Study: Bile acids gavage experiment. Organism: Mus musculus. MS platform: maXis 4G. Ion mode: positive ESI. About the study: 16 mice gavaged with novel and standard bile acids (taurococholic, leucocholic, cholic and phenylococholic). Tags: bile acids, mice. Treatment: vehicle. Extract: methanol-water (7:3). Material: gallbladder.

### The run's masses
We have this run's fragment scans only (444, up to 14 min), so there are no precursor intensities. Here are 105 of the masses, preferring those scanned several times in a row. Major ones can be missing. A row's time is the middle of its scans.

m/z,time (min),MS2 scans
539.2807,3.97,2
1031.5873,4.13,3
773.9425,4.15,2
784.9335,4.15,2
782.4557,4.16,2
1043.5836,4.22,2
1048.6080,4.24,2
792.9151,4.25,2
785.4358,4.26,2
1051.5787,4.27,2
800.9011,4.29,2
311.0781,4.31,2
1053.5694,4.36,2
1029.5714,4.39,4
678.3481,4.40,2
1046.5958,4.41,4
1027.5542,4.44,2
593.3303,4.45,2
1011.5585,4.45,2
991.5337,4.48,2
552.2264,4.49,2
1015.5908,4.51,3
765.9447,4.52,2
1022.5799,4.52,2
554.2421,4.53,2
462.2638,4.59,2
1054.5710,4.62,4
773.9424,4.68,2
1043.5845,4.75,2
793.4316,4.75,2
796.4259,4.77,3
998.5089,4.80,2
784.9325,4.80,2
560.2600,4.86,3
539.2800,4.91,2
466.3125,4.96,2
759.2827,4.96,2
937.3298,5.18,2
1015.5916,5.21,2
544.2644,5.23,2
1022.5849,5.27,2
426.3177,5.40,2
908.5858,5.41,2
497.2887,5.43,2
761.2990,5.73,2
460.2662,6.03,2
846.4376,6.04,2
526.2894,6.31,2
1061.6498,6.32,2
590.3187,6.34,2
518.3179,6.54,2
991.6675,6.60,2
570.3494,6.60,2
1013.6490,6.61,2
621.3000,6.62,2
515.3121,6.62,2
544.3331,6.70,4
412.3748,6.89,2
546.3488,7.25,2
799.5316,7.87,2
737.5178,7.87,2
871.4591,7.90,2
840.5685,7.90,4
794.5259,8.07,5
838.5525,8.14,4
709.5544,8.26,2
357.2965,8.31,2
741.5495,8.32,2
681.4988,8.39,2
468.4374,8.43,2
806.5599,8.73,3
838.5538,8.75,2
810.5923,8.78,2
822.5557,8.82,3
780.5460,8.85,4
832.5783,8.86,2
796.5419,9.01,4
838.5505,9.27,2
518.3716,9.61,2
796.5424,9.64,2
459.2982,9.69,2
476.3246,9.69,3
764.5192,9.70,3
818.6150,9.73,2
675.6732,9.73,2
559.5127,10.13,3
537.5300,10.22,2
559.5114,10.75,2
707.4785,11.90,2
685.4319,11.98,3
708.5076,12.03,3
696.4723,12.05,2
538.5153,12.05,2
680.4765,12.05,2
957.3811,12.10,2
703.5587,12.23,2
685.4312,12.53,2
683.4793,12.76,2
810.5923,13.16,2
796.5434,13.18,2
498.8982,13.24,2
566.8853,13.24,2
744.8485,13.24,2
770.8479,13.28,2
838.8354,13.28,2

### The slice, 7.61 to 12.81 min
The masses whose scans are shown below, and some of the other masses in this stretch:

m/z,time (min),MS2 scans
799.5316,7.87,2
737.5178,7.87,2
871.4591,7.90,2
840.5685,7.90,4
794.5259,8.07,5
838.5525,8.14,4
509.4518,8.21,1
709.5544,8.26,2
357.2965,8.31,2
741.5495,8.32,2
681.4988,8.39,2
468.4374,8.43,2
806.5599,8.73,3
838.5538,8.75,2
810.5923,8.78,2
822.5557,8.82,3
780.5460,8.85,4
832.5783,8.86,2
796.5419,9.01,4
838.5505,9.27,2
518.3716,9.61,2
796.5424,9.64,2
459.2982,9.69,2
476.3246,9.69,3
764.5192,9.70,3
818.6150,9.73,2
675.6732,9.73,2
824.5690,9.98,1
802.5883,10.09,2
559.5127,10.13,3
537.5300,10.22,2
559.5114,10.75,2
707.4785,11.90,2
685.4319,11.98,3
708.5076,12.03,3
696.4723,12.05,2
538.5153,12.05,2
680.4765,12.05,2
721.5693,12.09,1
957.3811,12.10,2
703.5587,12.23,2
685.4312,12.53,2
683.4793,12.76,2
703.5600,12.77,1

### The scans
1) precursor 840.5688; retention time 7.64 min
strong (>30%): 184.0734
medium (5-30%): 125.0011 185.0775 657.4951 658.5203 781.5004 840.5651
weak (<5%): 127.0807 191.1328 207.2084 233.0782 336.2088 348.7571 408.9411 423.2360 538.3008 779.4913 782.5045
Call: Ion formula probably C46H83NO10P+.
Chance of each structure for C46H83NO10P [M+H]+:
CCCCCC=CCC1OC1CCCCCCCC(=O)OC(COC(=O)CCCCCCCCCCc1oc(CCC)c(C)c1C)COP(=O)(O)OCC[N+](C)(C)C 4%
CCCCCC=CCC1OC1CCCCCCCC(=O)OC(COC(=O)CCCCCCCCc1oc(CCCCC)c(C)c1C)COP(=O)(O)OCC[N+](C)(C)C 4%
CCCCCC=CCC1OC1CCCCCCCC(=O)OCC(COP(=O)(O)OCC[N+](C)(C)C)OC(=O)CCCCCCCCCCc1oc(CCC)c(C)c1C 4%
CCCCCC1OC1CC=CCCCCCCCC(=O)OCC(COP(=O)(O)OCC[N+](C)(C)C)OC(=O)CCCCCCCCCCc1oc(CCC)c(C)c1C 3%
other 85%
Peak formulas, by exact mass:
184.0734: C5H15NO4P+
781.5004: C43H74O10P+ loss of C3H9N
840.5651: C46H83NO10P+ precursor

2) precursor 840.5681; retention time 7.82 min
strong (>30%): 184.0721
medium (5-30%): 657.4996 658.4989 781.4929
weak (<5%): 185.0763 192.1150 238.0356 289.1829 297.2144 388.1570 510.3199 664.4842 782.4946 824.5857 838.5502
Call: A weak lead: PC 38:5;O2, C46H82NO10P, [M+H]+. This scan alone may not settle the call.
Peak formulas, by exact mass:
184.0721: C5H15NO4P+
657.4996: C41H70O4P+

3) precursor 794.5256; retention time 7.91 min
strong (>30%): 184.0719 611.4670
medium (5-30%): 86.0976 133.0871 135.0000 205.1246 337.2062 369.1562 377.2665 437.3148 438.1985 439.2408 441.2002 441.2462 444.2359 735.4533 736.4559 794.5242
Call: A weak lead: PC 36:6;O, C44H76NO9P, [M+H]+.
Peak formulas, by exact mass:
184.0719: C5H15NO4P+
377.2665: C23H37O4+
437.3148: C26H46O3P+
441.2002: C22H34O7P+
735.4533: C41H68O9P+ loss of C3H9N
736.4559: C40H67NO9P+ loss of C4H10
794.5242: C44H77NO9P+ precursor

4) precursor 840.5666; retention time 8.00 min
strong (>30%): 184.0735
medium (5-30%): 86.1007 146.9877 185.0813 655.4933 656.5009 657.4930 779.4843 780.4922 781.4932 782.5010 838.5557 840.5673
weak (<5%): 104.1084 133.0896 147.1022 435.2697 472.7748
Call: A weak lead: PC 38:5;O2, C46H82NO10P, [M+H]+. This scan alone may not settle the call.
Peak formulas, by exact mass:
147.1022: C7H15O3+
184.0735: C5H15NO4P+
185.0813: C9H13O4+
780.4922: C43H73O10P+•
840.5673: C46H83NO10P+ precursor

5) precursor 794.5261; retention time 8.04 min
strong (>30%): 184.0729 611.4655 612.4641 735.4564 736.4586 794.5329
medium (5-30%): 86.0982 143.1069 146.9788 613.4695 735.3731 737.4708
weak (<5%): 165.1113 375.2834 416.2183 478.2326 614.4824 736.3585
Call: Probably PC 34:3;O, C42H78NO9P, as [M+Na]+. This scan alone may not settle the call.
Peak formulas, by exact mass:
143.1069: C8H15O2+
146.9788: C3HNO6+•
165.1113: C7H17O4+
478.2326: C23H38NNaO6P+
735.4564: C39H69NaO9P+ loss of C3H9N
737.4708: C39H71NaO9P+ loss of C3H7N
794.5329: C42H78NNaO9P+ precursor

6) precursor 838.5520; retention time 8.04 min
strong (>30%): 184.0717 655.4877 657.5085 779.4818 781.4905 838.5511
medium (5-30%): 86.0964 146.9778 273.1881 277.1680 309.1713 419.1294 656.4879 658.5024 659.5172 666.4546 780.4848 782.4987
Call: Ion formula probably C46H81NO10P+. This scan alone may not settle the call.
Peak formulas, by exact mass:
86.0964: C5H12N+
184.0717: C5H15NO4P+
659.5172: C41H72O4P+
779.4818: C43H72O10P+ loss of C3H9N
781.4905: C42H72NO10P+•
782.4987: C42H73NO10P+ loss of C4H8
838.5511: C46H81NO10P+ precursor

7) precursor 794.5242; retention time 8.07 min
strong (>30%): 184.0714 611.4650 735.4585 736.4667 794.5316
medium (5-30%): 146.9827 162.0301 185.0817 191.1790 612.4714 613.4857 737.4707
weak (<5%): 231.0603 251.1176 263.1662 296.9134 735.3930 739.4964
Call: Probably PC 34:3;O, C42H78NO9P, as [M+Na]+. This scan alone may not settle the call.
Peak formulas, by exact mass:
146.9827: C4H4O4P+
191.1790: C14H23+
735.4585: C39H69NaO9P+ loss of C3H9N
736.4667: C39H70NaO9P+•
794.5316: C42H78NNaO9P+ precursor

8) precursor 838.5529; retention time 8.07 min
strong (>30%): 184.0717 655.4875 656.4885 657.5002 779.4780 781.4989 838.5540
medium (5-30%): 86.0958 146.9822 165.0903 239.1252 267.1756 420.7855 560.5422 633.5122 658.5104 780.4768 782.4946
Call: Ion formula probably C46H81NO10P+. This scan alone may not settle the call.
Peak formulas, by exact mass:
86.0958: C5H12N+
165.0903: C10H13O2+
184.0717: C5H15NO4P+
657.5002: C41H70O4P+
780.4768: C42H71NO10P+ loss of C4H10
781.4989: C43H74O10P+ loss of C3H7N
782.4946: C42H73NO10P+ loss of C4H8
838.5540: C46H81NO10P+ precursor

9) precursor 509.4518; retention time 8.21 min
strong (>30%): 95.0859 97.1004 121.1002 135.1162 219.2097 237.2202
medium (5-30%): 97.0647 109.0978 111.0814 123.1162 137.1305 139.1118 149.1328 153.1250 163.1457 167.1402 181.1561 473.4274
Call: Composition C32H61O4+; not identified further.
Peak formulas, by exact mass:
95.0859: C7H11+
97.0647: C6H9O+
97.1004: C7H13+
121.1002: C9H13+
123.1162: C9H15+
135.1162: C10H15+
139.1118: C9H15O+
149.1328: C11H17+
219.2097: C16H27+
237.2202: C16H29O+

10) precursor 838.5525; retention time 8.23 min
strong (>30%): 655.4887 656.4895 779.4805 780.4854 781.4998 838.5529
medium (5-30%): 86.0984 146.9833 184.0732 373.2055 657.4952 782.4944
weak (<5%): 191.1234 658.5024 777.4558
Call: Ion formula probably C46H81NO10P+. This scan alone may not settle the call.
Peak formulas, by exact mass:
146.9833: C4H4O4P+
184.0732: C5H15NO4P+
779.4805: C43H72O10P+ loss of C3H9N
781.4998: C43H74O10P+ loss of C3H7N
782.4944: C42H73NO10P+ loss of C4H8
838.5529: C46H81NO10P+ precursor

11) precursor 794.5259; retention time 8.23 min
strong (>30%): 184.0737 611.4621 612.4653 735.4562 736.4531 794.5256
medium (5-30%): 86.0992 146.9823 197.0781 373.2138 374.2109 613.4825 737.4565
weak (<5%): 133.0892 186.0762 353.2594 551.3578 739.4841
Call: Probably PC 34:3;O, C42H78NO9P, as [M+Na]+.
Peak formulas, by exact mass:
146.9823: C2H5NaO4P+
197.0781: C8H14NaO4+
374.2109: C25H28NO2+
735.4562: C39H69NaO9P+ loss of C3H9N
736.4531: C38H68NNaO9P+ loss of C4H10
794.5256: C42H78NNaO9P+ precursor

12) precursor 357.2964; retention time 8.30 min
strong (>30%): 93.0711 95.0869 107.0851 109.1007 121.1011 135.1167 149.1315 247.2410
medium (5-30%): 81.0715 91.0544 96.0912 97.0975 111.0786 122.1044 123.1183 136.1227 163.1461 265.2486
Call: C21H41O4+; most likely C21H40O4 as [M+H]+. No structure assigned. This scan alone may not settle the call.
Peak formulas, by exact mass:
91.0544: C7H7+
107.0851: C8H11+
109.1007: C8H13+
121.1011: C9H13+
135.1167: C10H15+
149.1315: C11H17+
247.2410: C18H31+

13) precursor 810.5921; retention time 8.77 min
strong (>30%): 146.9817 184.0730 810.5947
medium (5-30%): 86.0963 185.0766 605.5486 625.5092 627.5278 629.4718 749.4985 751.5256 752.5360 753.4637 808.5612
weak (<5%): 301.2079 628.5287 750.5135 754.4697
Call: Composition C44H86NNaO8P+; not identified further.
Peak formulas, by exact mass:
86.0963: C5H12N+
146.9817: C2H5NaO4P+
751.5256: C41H77NaO8P+ loss of C3H9N
810.5947: C44H86NNaO8P+ precursor

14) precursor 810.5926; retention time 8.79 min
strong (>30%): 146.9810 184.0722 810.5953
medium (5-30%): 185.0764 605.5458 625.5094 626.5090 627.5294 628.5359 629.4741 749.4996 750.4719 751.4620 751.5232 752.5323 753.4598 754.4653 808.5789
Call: Composition C44H86NNaO8P+; not identified further.
Peak formulas, by exact mass:
146.9810: C2H5NaO4P+
628.5359: C35H76NNaO4P+
751.5232: C41H77NaO8P+ loss of C3H9N
810.5953: C44H86NNaO8P+ precursor

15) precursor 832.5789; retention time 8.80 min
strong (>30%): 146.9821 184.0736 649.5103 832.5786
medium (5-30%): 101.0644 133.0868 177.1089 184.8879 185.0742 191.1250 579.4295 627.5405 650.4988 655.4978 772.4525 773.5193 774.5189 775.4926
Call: [M+H]+ of PC 40:7, C48H82NO8P.
Peak formulas, by exact mass:
184.0736: C5H15NO4P+
832.5786: C48H83NO8P+ precursor

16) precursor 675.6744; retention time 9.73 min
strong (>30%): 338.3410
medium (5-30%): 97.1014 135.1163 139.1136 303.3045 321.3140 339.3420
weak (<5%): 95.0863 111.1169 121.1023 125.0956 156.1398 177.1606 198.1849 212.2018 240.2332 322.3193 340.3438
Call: Composition C44H87N2O2+; not identified further. Likely class: Fatty Acyls.
Peak formulas, by exact mass:
95.0863: C7H11+
97.1014: C7H13+
135.1163: C10H15+
198.1849: C12H24NO+
212.2018: C13H26NO+
240.2332: C15H30NO+
303.3045: C22H39+
321.3140: C22H41O+
338.3410: C22H44NO+

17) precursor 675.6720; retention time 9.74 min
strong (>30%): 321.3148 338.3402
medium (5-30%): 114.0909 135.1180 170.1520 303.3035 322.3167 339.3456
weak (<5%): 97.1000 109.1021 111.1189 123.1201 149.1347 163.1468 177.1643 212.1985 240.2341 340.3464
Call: Composition C44H87N2O2+; not identified further.
Peak formulas, by exact mass:
97.1000: C7H13+
114.0909: C6H12NO+
177.1643: C13H21+
303.3035: C22H39+
321.3148: C22H41O+
338.3402: C22H44NO+

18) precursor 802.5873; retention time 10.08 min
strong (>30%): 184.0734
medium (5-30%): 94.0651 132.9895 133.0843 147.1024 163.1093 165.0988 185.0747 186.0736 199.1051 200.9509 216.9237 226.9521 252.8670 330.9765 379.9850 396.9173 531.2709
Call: Probably PC 36:2;O, C44H84NO9P, as [M+H]+.
Peak formulas, by exact mass:
94.0651: C6H8N+
184.0734: C5H15NO4P+

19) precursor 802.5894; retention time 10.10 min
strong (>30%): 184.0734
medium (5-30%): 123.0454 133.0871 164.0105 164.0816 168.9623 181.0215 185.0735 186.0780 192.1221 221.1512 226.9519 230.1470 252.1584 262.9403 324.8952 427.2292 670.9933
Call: A weak lead: PC 36:2;O, C44H84NO9P, [M+H]+. This scan alone may not settle the call.
Peak formulas, by exact mass:
164.0105: C4H7NO4P+
184.0734: C5H15NO4P+
192.1221: C8H18NO4+
252.1584: C14H22NO3+

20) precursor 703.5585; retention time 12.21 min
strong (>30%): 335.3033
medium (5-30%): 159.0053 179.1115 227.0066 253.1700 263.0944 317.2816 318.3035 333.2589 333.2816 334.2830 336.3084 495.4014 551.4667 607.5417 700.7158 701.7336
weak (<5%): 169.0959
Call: Ion formula probably C45H76NaO4+. This scan alone may not settle the call. Some main peaks are unassigned, so the spectrum may be mixed.

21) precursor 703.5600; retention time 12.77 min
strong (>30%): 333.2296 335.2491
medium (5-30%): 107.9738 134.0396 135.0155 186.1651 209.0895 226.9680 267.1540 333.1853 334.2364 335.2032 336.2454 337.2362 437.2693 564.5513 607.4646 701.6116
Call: Ion formula probably C45H76NaO4+. This scan alone may not settle the call. Some main peaks are unassigned, so the spectrum may be mixed.

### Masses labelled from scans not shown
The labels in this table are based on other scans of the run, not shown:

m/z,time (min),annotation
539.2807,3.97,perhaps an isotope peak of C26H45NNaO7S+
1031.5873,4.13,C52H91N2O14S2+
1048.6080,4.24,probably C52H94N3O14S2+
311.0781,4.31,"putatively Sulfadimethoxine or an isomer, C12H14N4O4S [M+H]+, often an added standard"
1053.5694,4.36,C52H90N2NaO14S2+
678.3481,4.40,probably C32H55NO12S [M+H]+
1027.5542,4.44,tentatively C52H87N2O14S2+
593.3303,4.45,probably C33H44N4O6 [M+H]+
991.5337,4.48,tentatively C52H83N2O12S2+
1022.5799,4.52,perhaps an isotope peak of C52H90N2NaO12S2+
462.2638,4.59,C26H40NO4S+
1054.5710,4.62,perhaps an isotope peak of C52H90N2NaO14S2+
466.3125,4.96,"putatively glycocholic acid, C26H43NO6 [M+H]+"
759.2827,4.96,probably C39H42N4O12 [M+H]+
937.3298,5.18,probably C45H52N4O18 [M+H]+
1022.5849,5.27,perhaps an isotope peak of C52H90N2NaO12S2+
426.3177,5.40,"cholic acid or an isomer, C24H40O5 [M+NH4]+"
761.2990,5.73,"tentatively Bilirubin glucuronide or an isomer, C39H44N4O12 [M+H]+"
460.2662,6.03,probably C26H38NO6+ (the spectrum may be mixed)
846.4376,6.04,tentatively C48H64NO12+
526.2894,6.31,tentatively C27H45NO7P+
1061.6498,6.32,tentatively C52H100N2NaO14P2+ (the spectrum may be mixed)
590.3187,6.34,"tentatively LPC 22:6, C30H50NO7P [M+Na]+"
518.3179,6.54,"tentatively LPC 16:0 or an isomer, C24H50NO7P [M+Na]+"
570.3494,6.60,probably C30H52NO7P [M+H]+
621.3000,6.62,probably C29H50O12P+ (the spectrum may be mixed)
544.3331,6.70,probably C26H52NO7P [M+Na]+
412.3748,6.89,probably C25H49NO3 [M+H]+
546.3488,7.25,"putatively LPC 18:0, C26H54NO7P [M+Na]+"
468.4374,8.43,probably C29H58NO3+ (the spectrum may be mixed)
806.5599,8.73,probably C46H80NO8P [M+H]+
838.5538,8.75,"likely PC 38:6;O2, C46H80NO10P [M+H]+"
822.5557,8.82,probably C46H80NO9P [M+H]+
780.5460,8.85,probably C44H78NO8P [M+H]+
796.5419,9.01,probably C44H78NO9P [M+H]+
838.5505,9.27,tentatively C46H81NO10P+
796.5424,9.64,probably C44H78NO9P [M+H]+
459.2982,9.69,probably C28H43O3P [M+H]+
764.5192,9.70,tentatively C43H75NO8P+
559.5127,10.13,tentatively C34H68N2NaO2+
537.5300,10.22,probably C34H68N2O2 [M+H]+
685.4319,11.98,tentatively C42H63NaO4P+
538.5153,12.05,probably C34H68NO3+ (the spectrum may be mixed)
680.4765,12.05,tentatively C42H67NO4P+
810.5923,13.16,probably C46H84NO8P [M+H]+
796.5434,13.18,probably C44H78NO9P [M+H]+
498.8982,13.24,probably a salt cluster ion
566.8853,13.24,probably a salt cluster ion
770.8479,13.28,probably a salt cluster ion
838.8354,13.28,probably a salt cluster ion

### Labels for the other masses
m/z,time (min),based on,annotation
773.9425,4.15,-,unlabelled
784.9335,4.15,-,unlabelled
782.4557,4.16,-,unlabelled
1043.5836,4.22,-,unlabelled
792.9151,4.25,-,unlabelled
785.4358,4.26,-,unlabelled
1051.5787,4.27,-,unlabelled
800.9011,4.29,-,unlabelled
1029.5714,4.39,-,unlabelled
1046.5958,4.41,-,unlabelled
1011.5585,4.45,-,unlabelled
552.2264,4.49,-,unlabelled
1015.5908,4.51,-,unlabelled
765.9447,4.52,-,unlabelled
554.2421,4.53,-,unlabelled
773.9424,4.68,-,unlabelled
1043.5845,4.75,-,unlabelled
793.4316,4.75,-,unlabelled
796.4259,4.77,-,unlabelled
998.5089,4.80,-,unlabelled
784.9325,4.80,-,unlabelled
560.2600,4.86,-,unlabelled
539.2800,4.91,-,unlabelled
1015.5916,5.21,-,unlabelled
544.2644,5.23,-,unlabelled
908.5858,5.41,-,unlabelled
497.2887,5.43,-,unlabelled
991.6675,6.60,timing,probably [2M+H]+ of the molecule that gives 518.3179 (tentatively LPC 16:0 or an isomer)
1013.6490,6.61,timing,probably [2M+Na]+ of the molecule that gives 518.3179 (tentatively LPC 16:0 or an isomer)
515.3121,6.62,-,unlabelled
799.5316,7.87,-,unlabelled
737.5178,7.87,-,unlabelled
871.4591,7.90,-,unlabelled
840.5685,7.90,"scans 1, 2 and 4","tentatively PC 38:5;O2, C46H82NO10P [M+H]+"
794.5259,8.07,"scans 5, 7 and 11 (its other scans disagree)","likely PC 34:3;O, C42H78NO9P [M+Na]+"
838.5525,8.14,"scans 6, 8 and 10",tentatively C46H81NO10P+
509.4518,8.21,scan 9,C32H61O4+
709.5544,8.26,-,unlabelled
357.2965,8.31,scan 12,probably C21H40O4 [M+H]+
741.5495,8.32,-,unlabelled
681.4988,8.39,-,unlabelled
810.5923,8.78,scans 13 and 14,C44H86NNaO8P+
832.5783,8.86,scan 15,"PC 40:7, C48H82NO8P [M+H]+"
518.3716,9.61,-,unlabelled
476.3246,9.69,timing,probably [M+NH4]+ of the molecule that gives 459.2982 (C28H43O3P)
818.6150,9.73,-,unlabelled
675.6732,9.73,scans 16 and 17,C44H87N2O2+
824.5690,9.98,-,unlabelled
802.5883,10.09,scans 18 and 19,"likely PC 36:2;O, C44H84NO9P [M+H]+"
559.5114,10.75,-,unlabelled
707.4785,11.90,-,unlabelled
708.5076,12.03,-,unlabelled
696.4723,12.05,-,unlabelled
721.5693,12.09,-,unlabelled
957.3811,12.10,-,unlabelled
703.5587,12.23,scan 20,tentatively C45H76NaO4+ (the spectrum may be mixed)
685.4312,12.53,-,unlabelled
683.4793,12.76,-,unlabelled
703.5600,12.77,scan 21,tentatively C45H76NaO4+ (the spectrum may be mixed)
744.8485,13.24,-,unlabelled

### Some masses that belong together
- At 6.54 min, 3 masses probably come from one molecule, tentatively LPC 16:0 or an isomer (C24H50NO7P): 518.3179 [M+Na]+, 991.6675 [2M+H]+ and 1013.6490 [2M+Na]+.
- At 9.69 min, 2 masses probably come from one molecule, C28H43O3P: 459.2982 [M+H]+ and 476.3246 [M+NH4]+.